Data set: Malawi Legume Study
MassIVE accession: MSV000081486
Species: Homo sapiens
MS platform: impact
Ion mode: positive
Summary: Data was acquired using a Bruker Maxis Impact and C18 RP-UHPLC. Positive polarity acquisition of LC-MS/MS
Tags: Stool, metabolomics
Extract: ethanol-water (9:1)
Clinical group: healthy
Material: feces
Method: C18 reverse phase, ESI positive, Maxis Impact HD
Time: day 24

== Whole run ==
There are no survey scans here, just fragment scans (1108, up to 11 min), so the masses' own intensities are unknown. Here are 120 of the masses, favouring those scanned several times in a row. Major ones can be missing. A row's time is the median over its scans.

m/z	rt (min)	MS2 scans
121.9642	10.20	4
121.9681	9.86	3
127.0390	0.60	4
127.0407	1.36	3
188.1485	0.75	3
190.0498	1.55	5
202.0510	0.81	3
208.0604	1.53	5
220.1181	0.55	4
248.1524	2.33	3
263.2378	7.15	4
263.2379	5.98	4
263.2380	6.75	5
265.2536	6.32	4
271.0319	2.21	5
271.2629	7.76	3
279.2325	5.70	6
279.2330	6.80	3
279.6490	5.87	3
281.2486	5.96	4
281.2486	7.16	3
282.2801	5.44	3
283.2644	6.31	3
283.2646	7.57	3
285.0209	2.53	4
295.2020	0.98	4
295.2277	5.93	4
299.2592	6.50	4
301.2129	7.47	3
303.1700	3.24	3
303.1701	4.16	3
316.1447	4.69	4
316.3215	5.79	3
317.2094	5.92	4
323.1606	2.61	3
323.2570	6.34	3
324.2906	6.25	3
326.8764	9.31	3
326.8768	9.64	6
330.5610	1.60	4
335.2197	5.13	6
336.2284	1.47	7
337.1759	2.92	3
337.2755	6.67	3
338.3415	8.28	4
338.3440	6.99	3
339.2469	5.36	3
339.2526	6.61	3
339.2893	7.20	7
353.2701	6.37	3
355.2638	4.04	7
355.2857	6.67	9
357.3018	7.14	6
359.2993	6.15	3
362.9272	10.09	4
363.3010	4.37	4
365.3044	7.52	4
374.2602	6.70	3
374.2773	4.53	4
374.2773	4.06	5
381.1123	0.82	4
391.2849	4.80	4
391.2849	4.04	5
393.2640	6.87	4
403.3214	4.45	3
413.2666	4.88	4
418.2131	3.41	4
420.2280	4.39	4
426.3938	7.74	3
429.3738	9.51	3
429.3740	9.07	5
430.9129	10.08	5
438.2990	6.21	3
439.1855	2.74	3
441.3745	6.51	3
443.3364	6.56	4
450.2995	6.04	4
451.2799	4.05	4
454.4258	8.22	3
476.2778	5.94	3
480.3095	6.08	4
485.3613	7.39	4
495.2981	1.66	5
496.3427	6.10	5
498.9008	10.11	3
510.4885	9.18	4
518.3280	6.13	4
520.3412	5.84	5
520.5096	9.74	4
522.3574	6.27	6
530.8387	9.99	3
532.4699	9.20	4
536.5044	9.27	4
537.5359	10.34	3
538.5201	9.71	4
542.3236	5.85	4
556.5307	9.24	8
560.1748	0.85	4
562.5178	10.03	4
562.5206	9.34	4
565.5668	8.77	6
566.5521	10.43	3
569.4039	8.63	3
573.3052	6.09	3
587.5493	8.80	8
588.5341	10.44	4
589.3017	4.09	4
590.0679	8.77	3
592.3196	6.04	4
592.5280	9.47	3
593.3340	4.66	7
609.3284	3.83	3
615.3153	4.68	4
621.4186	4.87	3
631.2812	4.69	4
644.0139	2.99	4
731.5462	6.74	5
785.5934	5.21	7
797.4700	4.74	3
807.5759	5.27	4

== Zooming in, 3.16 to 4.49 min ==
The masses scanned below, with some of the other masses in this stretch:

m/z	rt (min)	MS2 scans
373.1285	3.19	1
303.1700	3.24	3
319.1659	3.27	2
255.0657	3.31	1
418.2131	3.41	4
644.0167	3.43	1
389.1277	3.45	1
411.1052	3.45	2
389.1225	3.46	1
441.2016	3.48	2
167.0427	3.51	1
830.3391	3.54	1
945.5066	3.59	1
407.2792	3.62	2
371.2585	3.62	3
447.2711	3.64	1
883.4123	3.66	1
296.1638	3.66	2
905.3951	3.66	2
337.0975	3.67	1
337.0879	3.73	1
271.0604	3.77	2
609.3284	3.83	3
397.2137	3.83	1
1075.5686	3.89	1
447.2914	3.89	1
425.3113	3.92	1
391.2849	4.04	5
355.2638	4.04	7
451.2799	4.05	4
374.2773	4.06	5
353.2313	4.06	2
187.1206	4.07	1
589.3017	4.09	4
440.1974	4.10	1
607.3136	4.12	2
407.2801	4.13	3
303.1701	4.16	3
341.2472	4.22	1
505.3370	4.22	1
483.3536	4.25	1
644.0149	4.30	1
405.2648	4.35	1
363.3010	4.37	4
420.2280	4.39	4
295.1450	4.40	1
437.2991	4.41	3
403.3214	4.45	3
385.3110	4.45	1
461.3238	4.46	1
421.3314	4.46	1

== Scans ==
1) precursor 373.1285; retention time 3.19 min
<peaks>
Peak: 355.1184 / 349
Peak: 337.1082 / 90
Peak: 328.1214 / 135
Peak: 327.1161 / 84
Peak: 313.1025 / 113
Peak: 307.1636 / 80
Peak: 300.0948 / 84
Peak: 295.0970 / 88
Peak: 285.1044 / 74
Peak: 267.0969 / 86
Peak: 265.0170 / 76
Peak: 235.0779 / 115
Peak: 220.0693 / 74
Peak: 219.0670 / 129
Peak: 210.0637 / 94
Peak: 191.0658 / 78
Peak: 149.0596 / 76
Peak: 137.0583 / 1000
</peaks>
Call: Ion formula probably C20H21O7+.

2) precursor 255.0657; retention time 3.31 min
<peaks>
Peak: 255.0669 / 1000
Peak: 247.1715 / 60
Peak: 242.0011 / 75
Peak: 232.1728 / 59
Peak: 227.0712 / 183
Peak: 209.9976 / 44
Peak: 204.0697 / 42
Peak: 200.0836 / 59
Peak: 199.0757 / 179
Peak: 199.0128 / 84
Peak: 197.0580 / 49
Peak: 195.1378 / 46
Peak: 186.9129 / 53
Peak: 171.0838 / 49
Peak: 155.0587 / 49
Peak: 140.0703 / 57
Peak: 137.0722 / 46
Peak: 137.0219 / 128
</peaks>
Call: Composition C15H11O4+; not identified further.

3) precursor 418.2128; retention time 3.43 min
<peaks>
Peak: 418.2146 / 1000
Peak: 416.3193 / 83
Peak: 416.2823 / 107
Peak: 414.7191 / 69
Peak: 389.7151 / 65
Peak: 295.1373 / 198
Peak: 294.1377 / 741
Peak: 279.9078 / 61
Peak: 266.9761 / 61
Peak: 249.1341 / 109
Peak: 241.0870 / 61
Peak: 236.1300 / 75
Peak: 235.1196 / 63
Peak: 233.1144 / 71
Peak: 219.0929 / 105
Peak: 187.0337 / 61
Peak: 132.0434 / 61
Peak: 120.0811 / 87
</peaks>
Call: Ion formula probably C25H28N3O3+. A better scan would help confirm this.
Peak assignments:
m/z 120.0811 C8H10N+
m/z 219.0929 C15H11N2+
m/z 236.1300 C13H18NO3+
m/z 241.0870 C15H13O3+
m/z 294.1377 C18H18N2O2+•
m/z 295.1373 C22H17N+•
m/z 418.2146 precursor

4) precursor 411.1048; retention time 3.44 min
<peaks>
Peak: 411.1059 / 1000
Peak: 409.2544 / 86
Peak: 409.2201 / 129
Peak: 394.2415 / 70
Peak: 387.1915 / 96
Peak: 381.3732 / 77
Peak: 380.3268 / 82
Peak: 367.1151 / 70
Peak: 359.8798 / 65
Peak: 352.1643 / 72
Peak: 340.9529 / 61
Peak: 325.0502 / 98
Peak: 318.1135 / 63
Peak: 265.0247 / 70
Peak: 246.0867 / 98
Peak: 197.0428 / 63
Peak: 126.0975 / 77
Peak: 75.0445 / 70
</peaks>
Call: Ion formula probably C20H20NaO8+. Another ion of the same compound would help confirm this.

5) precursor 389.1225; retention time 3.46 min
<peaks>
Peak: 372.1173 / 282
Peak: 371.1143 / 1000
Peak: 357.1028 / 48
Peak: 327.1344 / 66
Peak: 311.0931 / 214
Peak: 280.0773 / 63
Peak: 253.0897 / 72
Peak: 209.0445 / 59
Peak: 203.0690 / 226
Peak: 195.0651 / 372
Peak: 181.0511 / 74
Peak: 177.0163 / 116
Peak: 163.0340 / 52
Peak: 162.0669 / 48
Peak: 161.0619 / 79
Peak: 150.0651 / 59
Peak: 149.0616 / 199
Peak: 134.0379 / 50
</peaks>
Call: Ion formula probably C20H21O8+. A better scan would help confirm this.
Peak assignments:
m/z 181.0511 C9H9O4+
m/z 195.0651 C10H11O4+
m/z 209.0445 C10H9O5+
m/z 311.0931 C18H15O5+
m/z 371.1143 C20H19O7+

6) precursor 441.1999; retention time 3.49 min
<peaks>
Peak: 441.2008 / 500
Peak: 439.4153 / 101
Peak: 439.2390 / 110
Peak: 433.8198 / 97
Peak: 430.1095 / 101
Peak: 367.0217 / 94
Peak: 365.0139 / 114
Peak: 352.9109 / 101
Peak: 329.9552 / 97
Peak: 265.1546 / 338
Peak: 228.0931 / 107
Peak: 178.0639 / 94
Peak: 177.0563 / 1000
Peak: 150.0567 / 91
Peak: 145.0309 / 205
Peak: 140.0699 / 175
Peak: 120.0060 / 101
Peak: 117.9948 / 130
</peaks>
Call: Tentatively Diferuloyl putrescine, COc1cc(C=CC(=O)NCCCCNC(=O)C=Cc2ccc(O)c(OC)c2)ccc1O or a related isomer (C24H28N2O6, [M+H]+). A better scan would help confirm this.
Ranked candidates for C24H28N2O6 [M+H]+:
Diferuloyl putrescine, COc1cc(C=CC(=O)NCCCCNC(=O)C=Cc2ccc(O)c(OC)c2)ccc1O: 0.36
COc1ccc(C=CC(=O)NCCCCNC(=O)C=Cc2ccc(OC)c(O)c2)cc1O: 0.10
COc1cc(C=CC(=O)NCCCCNC(=O)C=Cc2cccc(O)c2OC)ccc1O: 0.03
not listed: 0.51
Peak assignments:
m/z 140.0699 C7H10NO2+
m/z 177.0563 C10H9O3+
m/z 228.0931 C18H12+•
m/z 265.1546 C14H21N2O3+
m/z 441.2008 precursor

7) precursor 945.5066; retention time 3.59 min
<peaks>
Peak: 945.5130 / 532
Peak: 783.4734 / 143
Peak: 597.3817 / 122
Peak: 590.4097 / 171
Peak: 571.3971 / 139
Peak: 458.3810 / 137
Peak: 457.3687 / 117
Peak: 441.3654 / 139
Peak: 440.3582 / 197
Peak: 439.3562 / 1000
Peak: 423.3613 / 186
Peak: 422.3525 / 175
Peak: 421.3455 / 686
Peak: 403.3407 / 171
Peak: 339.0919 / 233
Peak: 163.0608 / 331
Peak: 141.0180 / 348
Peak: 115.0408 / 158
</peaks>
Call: C47H77O19+; most likely C47H76O19 as [M+H]+. No structure assigned.
Ranked candidates for C47H76O19 [M+H]+:
Kudzusaponin SA2, CC1(C)CC2C3=CCC4C5(C)CCC(OC6OC(C(=O)O)C(O)C(O)C6OC6OC(CO)C(O)C(O)C6O)C(C)(CO)C5CCC4(C)C3(C)CCC2(C)C(OC2OCC(O)C(O)C2O)C1O: 0.20
CC1(C)CC2C3=CCC4C5(C)CCC(OC6OC(C(=O)O)C(O)C(O)C6OC6OC(CO)C(O)C(O)C6O)C(C)(CO)C5CCC4(C)C3(C)CCC2(C)C(O)C1OC1OCC(O)C(O)C1O: 0.03
not listed: 0.77
Peak assignments:
m/z 141.0180 C6H5O4+
m/z 163.0608 C6H11O5+
m/z 339.0919 C12H19O11+
m/z 403.3407 C23H47O5+
m/z 421.3455 C30H45O+
m/z 422.3525 C30H46O+•
m/z 423.3613 C30H47O+
m/z 439.3562 C30H47O2+
m/z 457.3687 C30H49O3+
m/z 571.3971 C35H55O6+
m/z 945.5130 precursor

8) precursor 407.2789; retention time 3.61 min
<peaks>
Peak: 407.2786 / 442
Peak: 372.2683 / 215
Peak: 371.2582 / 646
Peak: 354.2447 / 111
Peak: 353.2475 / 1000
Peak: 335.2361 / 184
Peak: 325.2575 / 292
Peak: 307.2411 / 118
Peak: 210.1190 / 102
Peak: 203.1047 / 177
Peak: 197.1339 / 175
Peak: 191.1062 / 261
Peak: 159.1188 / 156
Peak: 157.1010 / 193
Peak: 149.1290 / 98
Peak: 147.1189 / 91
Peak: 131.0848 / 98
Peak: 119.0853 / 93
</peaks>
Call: Likely 3-alpha-7-beta-12-keto, CC(CCC(=O)O)C1CCC2C3C(O)CC4CC(O)CCC4(C)C3CC(=O)C12C or a close isomer (C24H38O5, [M+H]+). Likely class: Steroids and steroid derivatives.
Ranked candidates for C24H38O5 [M+H]+:
3-alpha-7-beta-12-keto, CC(CCC(=O)O)C1CCC2C3C(O)CC4CC(O)CCC4(C)C3CC(=O)C12C: 0.44
3alpha,6beta,7beta-Trihydroxy-5beta-chol-22-en-24-oic Acid, CC(C=CC(=O)O)C1CCC2C3C(O)C(O)C4CC(O)CCC4(C)C3CCC12C: 0.08
3alpha,9alpha-Dihydroxy-11-oxo-5beta-cholan-24-oic Acid, CC(CCC(=O)O)C1CCC2C3CCC4CC(O)CCC4(C)C3(O)C(=O)CC12C: 0.06
3alpha,12beta-Dihydroxy-11-oxo-5beta-cholan-24-oic Acid, CC(CCC(=O)O)C1CCC2C3CCC4CC(O)CCC4(C)C3C(=O)C(O)C12C: 0.06
CC(CCC(=O)O)C1CCC2C3C(O)CC4CC(O)CCC4(C)C3C(=O)CC12C: 0.06
not listed: 0.30
Peak assignments:
m/z 119.0853 C9H11+
m/z 131.0848 C10H11+
m/z 157.1010 C12H13+
m/z 191.1062 C12H15O2+
m/z 197.1339 C15H17+
m/z 307.2411 C23H31+
m/z 335.2361 C24H31O+
m/z 353.2475 C24H33O2+
m/z 371.2582 C24H35O3+
m/z 372.2683 C24H36O3+•
m/z 407.2786 precursor

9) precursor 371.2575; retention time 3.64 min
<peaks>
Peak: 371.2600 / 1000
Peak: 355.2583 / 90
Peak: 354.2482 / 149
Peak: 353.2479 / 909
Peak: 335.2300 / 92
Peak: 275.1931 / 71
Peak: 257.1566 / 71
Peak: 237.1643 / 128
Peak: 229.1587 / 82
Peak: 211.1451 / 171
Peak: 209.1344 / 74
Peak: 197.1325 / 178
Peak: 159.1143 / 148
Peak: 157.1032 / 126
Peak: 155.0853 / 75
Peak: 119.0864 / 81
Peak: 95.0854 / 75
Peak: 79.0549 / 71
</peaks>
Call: Comes out with scan 8, and the two masses fit one molecule, C24H38O5, as [M+H]+ there and [M+H-2H2O]+ here. That would make the ion C24H35O3+.
Peak assignments:
m/z 79.0549 C6H7+
m/z 95.0854 C7H11+
m/z 119.0864 C9H11+
m/z 155.0853 C12H11+
m/z 197.1325 C15H17+
m/z 209.1344 C16H17+
m/z 229.1587 C16H21O+
m/z 237.1643 C18H21+
m/z 353.2479 C24H33O2+
m/z 371.2600 precursor

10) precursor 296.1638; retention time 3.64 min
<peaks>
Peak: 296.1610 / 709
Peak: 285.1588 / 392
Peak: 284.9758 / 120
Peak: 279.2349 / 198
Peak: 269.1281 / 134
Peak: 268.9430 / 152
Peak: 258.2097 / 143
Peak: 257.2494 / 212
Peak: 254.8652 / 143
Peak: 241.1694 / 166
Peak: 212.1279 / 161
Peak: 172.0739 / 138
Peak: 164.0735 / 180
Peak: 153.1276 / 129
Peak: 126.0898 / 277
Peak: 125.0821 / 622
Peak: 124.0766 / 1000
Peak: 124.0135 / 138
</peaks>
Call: Fragments with one fitting formula: 125.0821 C5H9N4+, 124.0766 C7H10NO+.

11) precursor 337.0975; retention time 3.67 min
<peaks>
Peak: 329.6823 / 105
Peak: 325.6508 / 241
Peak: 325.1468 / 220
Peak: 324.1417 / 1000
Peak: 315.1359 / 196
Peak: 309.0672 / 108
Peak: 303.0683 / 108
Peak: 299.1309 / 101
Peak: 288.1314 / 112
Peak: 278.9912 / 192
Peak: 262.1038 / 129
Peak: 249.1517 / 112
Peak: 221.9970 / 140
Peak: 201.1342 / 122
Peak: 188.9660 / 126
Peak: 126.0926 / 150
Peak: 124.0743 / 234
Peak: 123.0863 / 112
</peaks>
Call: Precursor loses C2H4 to 309.0672. Fragments with one fitting formula: 126.0926 C7H12NO+.

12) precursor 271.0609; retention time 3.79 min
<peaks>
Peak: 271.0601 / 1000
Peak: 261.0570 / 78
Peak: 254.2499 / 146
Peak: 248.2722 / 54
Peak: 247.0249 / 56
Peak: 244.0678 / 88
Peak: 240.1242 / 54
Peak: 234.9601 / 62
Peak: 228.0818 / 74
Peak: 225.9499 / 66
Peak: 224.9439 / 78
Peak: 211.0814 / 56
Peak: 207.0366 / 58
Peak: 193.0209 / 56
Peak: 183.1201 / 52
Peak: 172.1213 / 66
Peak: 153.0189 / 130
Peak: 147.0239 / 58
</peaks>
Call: Ion formula probably C15H11O5+.

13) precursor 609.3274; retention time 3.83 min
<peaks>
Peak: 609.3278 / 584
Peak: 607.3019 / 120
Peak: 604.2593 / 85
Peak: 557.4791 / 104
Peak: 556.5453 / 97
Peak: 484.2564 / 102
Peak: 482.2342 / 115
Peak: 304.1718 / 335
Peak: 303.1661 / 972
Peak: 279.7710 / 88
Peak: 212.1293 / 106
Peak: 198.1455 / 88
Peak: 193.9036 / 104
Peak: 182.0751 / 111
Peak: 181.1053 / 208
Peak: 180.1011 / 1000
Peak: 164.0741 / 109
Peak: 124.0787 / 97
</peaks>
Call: C33H45N4O7+; most likely C33H44N4O7 as [M+H]+. No structure assigned. Likely class: Tetrapyrroles and derivatives. A better scan would help confirm this.
Ranked candidates for C33H44N4O7 [M+H]+:
CCC1=C(C)C(Cc2[nH]c(Cc3[nH]c(CC4NC(=O)C(C)=C4CCO)c(C)c3CCC(=O)O)c(CCC(=O)O)c2C)NC1=O: 0.22
CC=C1C(=O)NC(Cc2[nH]c(Cc3[nH]c(=CC4NC(=O)C(C)C4CC)c(=CO)c3CCC(=O)O)c(CCC(=O)O)c2C)C1C: 0.03
CCC1C(=O)NC(Cc2[nH]c(Cc3[nH]c(C=C4NC(=O)C(C)C4CC)c(C)c3CCC(=O)O)c(CCC(=O)O)c2C)C1=CO: 0.03
not listed: 0.72
Peak assignments:
m/z 212.1293 C11H18NO3+
m/z 303.1661 C12H23N4O5+
m/z 482.2342 C31H32NO4+
m/z 484.2564 C27H36N2O6+•
m/z 609.3278 precursor

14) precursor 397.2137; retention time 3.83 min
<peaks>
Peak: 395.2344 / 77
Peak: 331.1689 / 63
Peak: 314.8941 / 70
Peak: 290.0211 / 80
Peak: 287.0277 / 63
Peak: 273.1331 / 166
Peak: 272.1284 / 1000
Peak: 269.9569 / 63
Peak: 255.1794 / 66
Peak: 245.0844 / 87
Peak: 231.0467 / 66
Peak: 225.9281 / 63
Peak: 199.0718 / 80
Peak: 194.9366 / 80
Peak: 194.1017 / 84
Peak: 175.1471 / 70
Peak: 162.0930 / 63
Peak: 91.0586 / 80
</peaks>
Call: C23H29N2O4+; most likely C23H28N2O4 as [M+H]+. No structure assigned.
Peak assignments:
m/z 199.0718 C8H11N2O4+
m/z 272.1284 C16H18NO3+

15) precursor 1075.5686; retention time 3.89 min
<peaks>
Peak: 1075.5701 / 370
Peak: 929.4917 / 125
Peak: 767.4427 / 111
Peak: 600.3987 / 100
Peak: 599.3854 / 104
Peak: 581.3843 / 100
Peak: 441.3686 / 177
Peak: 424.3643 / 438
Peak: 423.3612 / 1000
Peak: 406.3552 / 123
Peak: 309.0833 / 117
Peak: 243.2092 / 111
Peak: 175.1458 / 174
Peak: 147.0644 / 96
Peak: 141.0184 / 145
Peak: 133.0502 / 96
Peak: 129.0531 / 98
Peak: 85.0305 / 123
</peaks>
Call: C53H87O22+; most likely C53H86O22 as [M+H]+. No structure assigned.
Ranked candidates for C53H86O22 [M+H]+:
CC1OC(OC2C(OC3C(OC4CCC5(C)C(CCC6(C)C5CC=C5C7CC(C)(C)C(O)C(O)C7(C)CCC56C)C4(C)C)OC(C(=O)O)C(O)C3O)OC(CO)C(O)C2O)C(O)C(O)C1OC1OCC(O)C(O)C1O: 0.09
CC1OC(OC2CC(C)(C)CC3C4=CCC5C6(C)CCC(OC7OC(C(=O)O)C(O)C(O)C7OC7OC(CO)C(O)C(O)C7OC7OCC(O)C(O)C7O)C(C)(CO)C6CCC5(C)C4(C)CCC23C)C(O)C(O)C1O: 0.07
CC1OC(OC2C(OC3C(OC4CCC5(C)C(CCC6(C)C5CC=C5C7CC(C)(C)C(O)C(O)C7(C)CCC56C)C4(C)C)OC(C(=O)O)C(O)C3OC3OCC(O)(CO)C3O)OC(CO)C(O)C2O)C(O)C(O)C1O: 0.06
CC1OC(OC2C(OC3C(OC4CCC5(C)C(CCC6(C)C5CC=C5C7CC(C)(C)CC(O)C7(C)CCC56C)C4(C)CO)OC(C(=O)O)C(O)C3O)OC(CO)C(O)C2OC2OCC(O)C(O)C2O)C(O)C(O)C1O: 0.06
not listed: 0.72
Peak assignments:
m/z 133.0502 C5H9O4+
m/z 141.0184 C6H5O4+
m/z 309.0833 C11H17O10+
m/z 423.3612 C30H47O+
m/z 767.4427 C37H67O16+
m/z 1075.5701 precursor

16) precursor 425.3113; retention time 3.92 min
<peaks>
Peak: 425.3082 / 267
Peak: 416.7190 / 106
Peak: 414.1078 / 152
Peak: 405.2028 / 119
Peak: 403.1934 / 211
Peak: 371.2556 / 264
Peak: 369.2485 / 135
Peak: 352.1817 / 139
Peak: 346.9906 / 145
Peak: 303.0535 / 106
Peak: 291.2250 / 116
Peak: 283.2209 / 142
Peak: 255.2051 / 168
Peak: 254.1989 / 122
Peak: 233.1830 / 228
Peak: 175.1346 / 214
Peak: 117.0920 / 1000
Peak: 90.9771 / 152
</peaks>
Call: Likely PPG (7), CC(O)COC(C)COC(C)COC(C)COC(C)COC(C)COC(C)CO (C21H44O8, [M+H]+). Some main peaks are unassigned, so the spectrum may be mixed.

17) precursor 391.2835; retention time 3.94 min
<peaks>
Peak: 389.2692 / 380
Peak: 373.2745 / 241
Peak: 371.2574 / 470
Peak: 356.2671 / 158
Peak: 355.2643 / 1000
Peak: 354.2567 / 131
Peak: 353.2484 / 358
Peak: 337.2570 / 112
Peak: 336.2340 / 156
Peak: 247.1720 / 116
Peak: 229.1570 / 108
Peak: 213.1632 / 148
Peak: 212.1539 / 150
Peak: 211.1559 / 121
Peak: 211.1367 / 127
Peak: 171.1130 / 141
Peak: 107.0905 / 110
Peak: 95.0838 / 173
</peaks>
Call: Ion formula probably C24H39O4+.

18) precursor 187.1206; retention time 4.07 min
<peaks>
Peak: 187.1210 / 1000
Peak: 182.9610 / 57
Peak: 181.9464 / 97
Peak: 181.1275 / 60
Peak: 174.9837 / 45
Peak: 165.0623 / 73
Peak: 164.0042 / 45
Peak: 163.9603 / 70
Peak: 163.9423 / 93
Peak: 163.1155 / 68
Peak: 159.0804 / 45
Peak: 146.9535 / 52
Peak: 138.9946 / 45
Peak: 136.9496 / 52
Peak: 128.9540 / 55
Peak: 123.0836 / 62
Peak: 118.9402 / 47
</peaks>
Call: Composition C10H16N2Na+; not identified further. Another ion of the same compound would help confirm this.

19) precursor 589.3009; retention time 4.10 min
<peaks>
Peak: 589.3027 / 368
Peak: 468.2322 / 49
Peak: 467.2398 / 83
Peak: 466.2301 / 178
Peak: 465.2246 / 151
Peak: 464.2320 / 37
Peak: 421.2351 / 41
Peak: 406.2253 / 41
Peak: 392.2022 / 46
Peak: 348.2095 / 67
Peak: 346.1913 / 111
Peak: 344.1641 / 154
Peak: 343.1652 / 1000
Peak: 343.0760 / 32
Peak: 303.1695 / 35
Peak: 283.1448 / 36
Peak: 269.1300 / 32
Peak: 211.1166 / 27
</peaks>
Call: Likely C=CC1=C(C)C(CC2=NC(=Cc3[nH]c(CC4NC(=O)C(C)=C4CC)c(C)c3CCC(=O)O)C(CCC(=O)O)=C2C)NC1=O (C33H40N4O6, [M+H]+).
Ranked candidates for C33H40N4O6 [M+H]+:
C=CC1=C(C)C(CC2=NC(=Cc3[nH]c(CC4NC(=O)C(C)=C4CC)c(C)c3CCC(=O)O)C(CCC(=O)O)=C2C)NC1=O: 0.70
not listed: 0.30
Peak assignments:
m/z 343.1652 C19H23N2O4+
m/z 344.1641 C23H22NO2+
m/z 346.1913 C22H24N3O+
m/z 392.2022 C28H26NO+
m/z 406.2253 C22H32NO6+
m/z 421.2351 C22H33N2O6+
m/z 465.2246 C26H31N3O5+•
m/z 589.3027 precursor

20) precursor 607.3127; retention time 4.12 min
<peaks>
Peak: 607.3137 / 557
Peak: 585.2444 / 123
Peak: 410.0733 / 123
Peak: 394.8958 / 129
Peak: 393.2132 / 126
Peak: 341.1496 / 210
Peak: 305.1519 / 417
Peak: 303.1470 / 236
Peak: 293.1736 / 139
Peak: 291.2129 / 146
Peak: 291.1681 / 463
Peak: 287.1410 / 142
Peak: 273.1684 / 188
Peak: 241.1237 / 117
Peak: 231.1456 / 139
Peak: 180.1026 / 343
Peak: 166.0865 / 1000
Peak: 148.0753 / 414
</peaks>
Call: Ion formula probably C33H43N4O7+. A better scan would help confirm this.
Peak assignments:
m/z 148.0753 C9H10NO+
m/z 166.0865 C9H12NO2+
m/z 180.1026 C10H14NO2+
m/z 231.1456 C9H19N4O3+
m/z 241.1237 C16H17O2+
m/z 287.1410 C16H19N2O3+
m/z 291.1681 C11H23N4O5+
m/z 291.2129 C22H27+
m/z 303.1470 C15H19N4O3+
m/z 305.1519 C16H21N2O4+
m/z 341.1496 C19H21N2O4+
m/z 393.2132 C19H29N4O5+
m/z 607.3137 precursor

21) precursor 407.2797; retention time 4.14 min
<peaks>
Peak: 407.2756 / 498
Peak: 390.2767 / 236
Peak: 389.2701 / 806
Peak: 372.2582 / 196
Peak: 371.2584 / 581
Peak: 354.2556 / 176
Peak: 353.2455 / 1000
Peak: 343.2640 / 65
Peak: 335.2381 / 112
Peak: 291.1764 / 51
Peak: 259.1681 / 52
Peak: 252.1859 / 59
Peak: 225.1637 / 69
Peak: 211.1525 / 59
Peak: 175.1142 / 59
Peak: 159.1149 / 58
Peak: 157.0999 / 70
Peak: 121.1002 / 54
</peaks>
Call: Composition C24H39O5+; not identified further. A better scan would help confirm this.
Peak assignments:
m/z 259.1681 C17H23O2+
m/z 291.1764 C21H23O+
m/z 335.2381 C24H31O+
m/z 343.2640 C23H35O2+
m/z 354.2556 C24H34O2+•
m/z 371.2584 C24H35O3+
m/z 389.2701 C24H37O4+
m/z 390.2767 C24H38O4+•
m/z 407.2756 precursor

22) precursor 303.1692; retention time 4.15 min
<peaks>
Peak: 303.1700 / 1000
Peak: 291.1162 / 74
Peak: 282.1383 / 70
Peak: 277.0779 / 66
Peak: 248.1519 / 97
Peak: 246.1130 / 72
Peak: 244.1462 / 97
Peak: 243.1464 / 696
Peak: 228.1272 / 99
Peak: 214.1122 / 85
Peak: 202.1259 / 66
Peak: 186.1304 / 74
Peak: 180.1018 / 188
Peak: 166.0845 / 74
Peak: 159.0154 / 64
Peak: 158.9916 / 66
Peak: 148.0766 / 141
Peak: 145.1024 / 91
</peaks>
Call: Composition C17H23N2O3+; not identified further. A better scan would help confirm this.

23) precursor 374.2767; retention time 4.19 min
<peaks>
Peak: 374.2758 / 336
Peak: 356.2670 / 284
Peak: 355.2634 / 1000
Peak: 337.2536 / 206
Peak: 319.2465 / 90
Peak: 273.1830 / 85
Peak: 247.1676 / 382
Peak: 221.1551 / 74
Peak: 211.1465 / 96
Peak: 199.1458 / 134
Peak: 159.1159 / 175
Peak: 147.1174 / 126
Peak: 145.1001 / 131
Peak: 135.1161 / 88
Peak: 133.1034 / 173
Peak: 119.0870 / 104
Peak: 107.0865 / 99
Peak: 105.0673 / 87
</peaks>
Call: Fragments with one fitting formula: 147.1174 C11H15+, 107.0865 C8H11+.

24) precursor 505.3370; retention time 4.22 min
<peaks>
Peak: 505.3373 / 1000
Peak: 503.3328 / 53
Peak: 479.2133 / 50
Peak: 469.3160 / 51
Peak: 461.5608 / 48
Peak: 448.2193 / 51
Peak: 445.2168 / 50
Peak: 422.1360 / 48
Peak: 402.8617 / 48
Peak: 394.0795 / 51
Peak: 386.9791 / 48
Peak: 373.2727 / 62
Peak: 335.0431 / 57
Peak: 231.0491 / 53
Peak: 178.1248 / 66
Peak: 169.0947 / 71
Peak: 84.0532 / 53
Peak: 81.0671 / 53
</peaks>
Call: Composition C24H50NaO9+; not identified further. Another ion of the same compound would help confirm this.

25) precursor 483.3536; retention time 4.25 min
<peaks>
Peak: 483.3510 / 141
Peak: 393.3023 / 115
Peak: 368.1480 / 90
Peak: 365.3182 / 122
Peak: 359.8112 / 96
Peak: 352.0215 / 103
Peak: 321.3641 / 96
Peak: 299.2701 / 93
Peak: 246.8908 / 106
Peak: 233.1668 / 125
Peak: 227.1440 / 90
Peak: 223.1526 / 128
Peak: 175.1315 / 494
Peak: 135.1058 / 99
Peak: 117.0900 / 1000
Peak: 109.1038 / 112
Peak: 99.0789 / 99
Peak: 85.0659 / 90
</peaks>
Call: Composition C24H51O9+; not identified further. A better scan would help confirm this.

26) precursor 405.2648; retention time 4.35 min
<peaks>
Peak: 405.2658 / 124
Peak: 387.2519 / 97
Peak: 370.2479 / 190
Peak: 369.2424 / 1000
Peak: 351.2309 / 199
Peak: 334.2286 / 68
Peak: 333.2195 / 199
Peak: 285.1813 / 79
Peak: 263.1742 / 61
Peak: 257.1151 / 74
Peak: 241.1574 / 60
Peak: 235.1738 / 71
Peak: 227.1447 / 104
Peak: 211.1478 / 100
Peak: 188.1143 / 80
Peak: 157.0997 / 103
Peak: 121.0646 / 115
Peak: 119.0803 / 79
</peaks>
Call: C24H37O5+; most likely C24H36O5 as [M+H]+. No structure assigned. Likely class: Steroids and steroid derivatives.
Peak assignments:
m/z 121.0646 C8H9O+
m/z 211.1478 C16H19+
m/z 227.1447 C16H19O+
m/z 351.2309 C24H31O2+
m/z 369.2424 C24H33O3+
m/z 387.2519 C24H35O4+
m/z 405.2658 precursor

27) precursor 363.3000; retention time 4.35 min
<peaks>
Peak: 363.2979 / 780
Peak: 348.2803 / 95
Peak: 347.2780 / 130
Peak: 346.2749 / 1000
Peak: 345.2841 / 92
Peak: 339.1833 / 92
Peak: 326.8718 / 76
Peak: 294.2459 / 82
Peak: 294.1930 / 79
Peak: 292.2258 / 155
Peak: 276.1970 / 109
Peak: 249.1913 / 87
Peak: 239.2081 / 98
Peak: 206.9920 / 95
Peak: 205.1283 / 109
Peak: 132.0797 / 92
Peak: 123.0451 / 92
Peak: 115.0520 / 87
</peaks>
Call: Precursor loses NH3 to 346.2749. Candidate ion formulas, none certain: C22H39N2O2+, score 0.86. The first would be C22H38N2O2 as [M+H]+. Assuming C22H39N2O2+: assigned product ions: 346.2749 C22H36NO2+, 292.2258 C18H30NO2+, 276.1970 C17H26NO2+, 123.0451 C7H7O2+.

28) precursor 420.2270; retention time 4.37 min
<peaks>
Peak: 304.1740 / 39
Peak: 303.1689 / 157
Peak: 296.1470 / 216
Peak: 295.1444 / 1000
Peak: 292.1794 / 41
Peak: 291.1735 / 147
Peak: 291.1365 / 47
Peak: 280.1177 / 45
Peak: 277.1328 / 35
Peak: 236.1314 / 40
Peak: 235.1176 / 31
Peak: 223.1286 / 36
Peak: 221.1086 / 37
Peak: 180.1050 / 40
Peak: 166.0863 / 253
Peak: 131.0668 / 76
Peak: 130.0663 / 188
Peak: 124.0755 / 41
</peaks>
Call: Ion formula probably C25H30N3O3+.
Peak assignments:
m/z 124.0755 C7H10NO+
m/z 130.0663 C9H8N+
m/z 166.0863 C9H12NO2+
m/z 295.1444 C18H19N2O2+

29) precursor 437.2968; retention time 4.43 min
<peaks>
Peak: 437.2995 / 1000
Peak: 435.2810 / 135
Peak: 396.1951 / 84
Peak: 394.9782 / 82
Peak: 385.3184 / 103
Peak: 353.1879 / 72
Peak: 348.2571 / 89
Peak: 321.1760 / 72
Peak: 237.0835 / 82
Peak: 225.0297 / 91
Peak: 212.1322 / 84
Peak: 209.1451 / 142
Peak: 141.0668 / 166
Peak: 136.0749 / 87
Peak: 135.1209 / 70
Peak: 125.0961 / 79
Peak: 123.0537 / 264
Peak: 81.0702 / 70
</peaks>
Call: Fragments with one fitting formula: 81.0702 C6H9+.

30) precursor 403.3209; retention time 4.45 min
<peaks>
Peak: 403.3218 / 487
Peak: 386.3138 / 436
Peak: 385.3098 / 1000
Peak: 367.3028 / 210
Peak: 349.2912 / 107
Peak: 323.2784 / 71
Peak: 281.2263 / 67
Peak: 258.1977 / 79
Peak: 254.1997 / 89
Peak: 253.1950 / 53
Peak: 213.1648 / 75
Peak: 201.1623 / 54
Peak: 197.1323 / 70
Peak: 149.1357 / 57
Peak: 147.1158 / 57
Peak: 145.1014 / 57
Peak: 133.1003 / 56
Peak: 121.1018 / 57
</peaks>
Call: Composition C26H43O3+; not identified further. A better scan would help confirm this.
Peak assignments:
m/z 121.1018 C9H13+
m/z 145.1014 C11H13+
m/z 197.1323 C15H17+
m/z 213.1648 C16H21+
m/z 349.2912 C26H37+
m/z 367.3028 C26H39O+
m/z 385.3098 C26H41O2+
m/z 403.3218 precursor

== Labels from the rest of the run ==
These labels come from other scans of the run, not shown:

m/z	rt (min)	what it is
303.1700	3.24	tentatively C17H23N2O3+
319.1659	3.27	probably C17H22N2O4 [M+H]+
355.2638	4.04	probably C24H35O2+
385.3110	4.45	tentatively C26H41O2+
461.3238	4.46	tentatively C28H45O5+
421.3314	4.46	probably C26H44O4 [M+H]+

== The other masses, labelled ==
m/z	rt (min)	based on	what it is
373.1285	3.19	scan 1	tentatively C20H21O7+
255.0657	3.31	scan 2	probably C15H11O4+
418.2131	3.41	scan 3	tentatively C25H28N3O3+
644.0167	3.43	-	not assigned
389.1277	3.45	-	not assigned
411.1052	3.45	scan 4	tentatively C20H20NaO8+
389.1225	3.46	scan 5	tentatively C20H21O8+
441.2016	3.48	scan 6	tentatively Diferuloyl putrescine or an isomer, C24H28N2O6 [M+H]+
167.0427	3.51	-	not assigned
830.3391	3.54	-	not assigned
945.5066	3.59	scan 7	probably C47H76O19 [M+H]+
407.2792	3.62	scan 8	likely 3-alpha-7-beta-12-keto or an isomer, C24H38O5 [M+H]+
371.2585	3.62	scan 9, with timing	probably [M+H-2H2O]+ of the molecule that gives 407.2792 (likely 3-alpha-7-beta-12-keto or an isomer)
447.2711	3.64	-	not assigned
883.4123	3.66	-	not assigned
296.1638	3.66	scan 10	not assigned
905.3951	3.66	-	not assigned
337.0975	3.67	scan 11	not assigned
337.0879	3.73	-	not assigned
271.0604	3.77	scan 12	tentatively C15H11O5+
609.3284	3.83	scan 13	probably C33H44N4O7 [M+H]+
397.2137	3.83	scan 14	probably C23H28N2O4 [M+H]+
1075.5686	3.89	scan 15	probably C53H86O22 [M+H]+
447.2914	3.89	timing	probably [M+Na]+ of the molecule that gives 425.3113 (likely PPG (7)), usually a lab contaminant
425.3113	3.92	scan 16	likely PPG (7), C21H44O8 [M+H]+ (the spectrum may be mixed), usually a lab contaminant
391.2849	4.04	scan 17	tentatively C24H39O4+
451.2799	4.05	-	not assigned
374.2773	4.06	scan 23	not assigned
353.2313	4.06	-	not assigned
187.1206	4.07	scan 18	probably C10H16N2Na+
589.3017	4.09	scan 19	likely C=CC1=C(C)C(CC2=NC(=Cc3[nH]c(CC4NC(=O)C(C)=C4CC)c(C)c3CCC(=O)O)C(CCC(=O)O)=C2C)NC1=O, C33H40N4O6 [M+H]+
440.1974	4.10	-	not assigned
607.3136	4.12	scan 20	tentatively C33H43N4O7+
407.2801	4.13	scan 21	probably C24H39O5+
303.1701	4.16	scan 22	probably C17H23N2O3+
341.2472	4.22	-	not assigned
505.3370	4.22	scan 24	probably C24H50NaO9+
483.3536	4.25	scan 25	probably C24H51O9+
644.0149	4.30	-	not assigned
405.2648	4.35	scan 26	probably C24H36O5 [M+H]+
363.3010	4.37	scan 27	not assigned
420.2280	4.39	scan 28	tentatively C25H30N3O3+
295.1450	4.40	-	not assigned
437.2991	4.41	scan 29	not assigned
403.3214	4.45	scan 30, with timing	probably [M+H-H2O]+ of the molecule that gives 421.3314 (C26H44O4)

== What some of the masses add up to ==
- At 3.62 min, 2 masses probably come from one molecule, likely 3-alpha-7-beta-12-keto or an isomer (C24H38O5): 407.2792 [M+H]+ and 371.2585 [M+H-2H2O]+.
- At 3.92 min, 2 masses probably come from one molecule, likely PPG (7) (C21H44O8), usually a lab contaminant: 425.3113 [M+H]+ and 447.2914 [M+Na]+.
- At 4.46 min, 2 masses probably come from one molecule, C26H44O4: 421.3314 [M+H]+ and 403.3214 [M+H-H2O]+.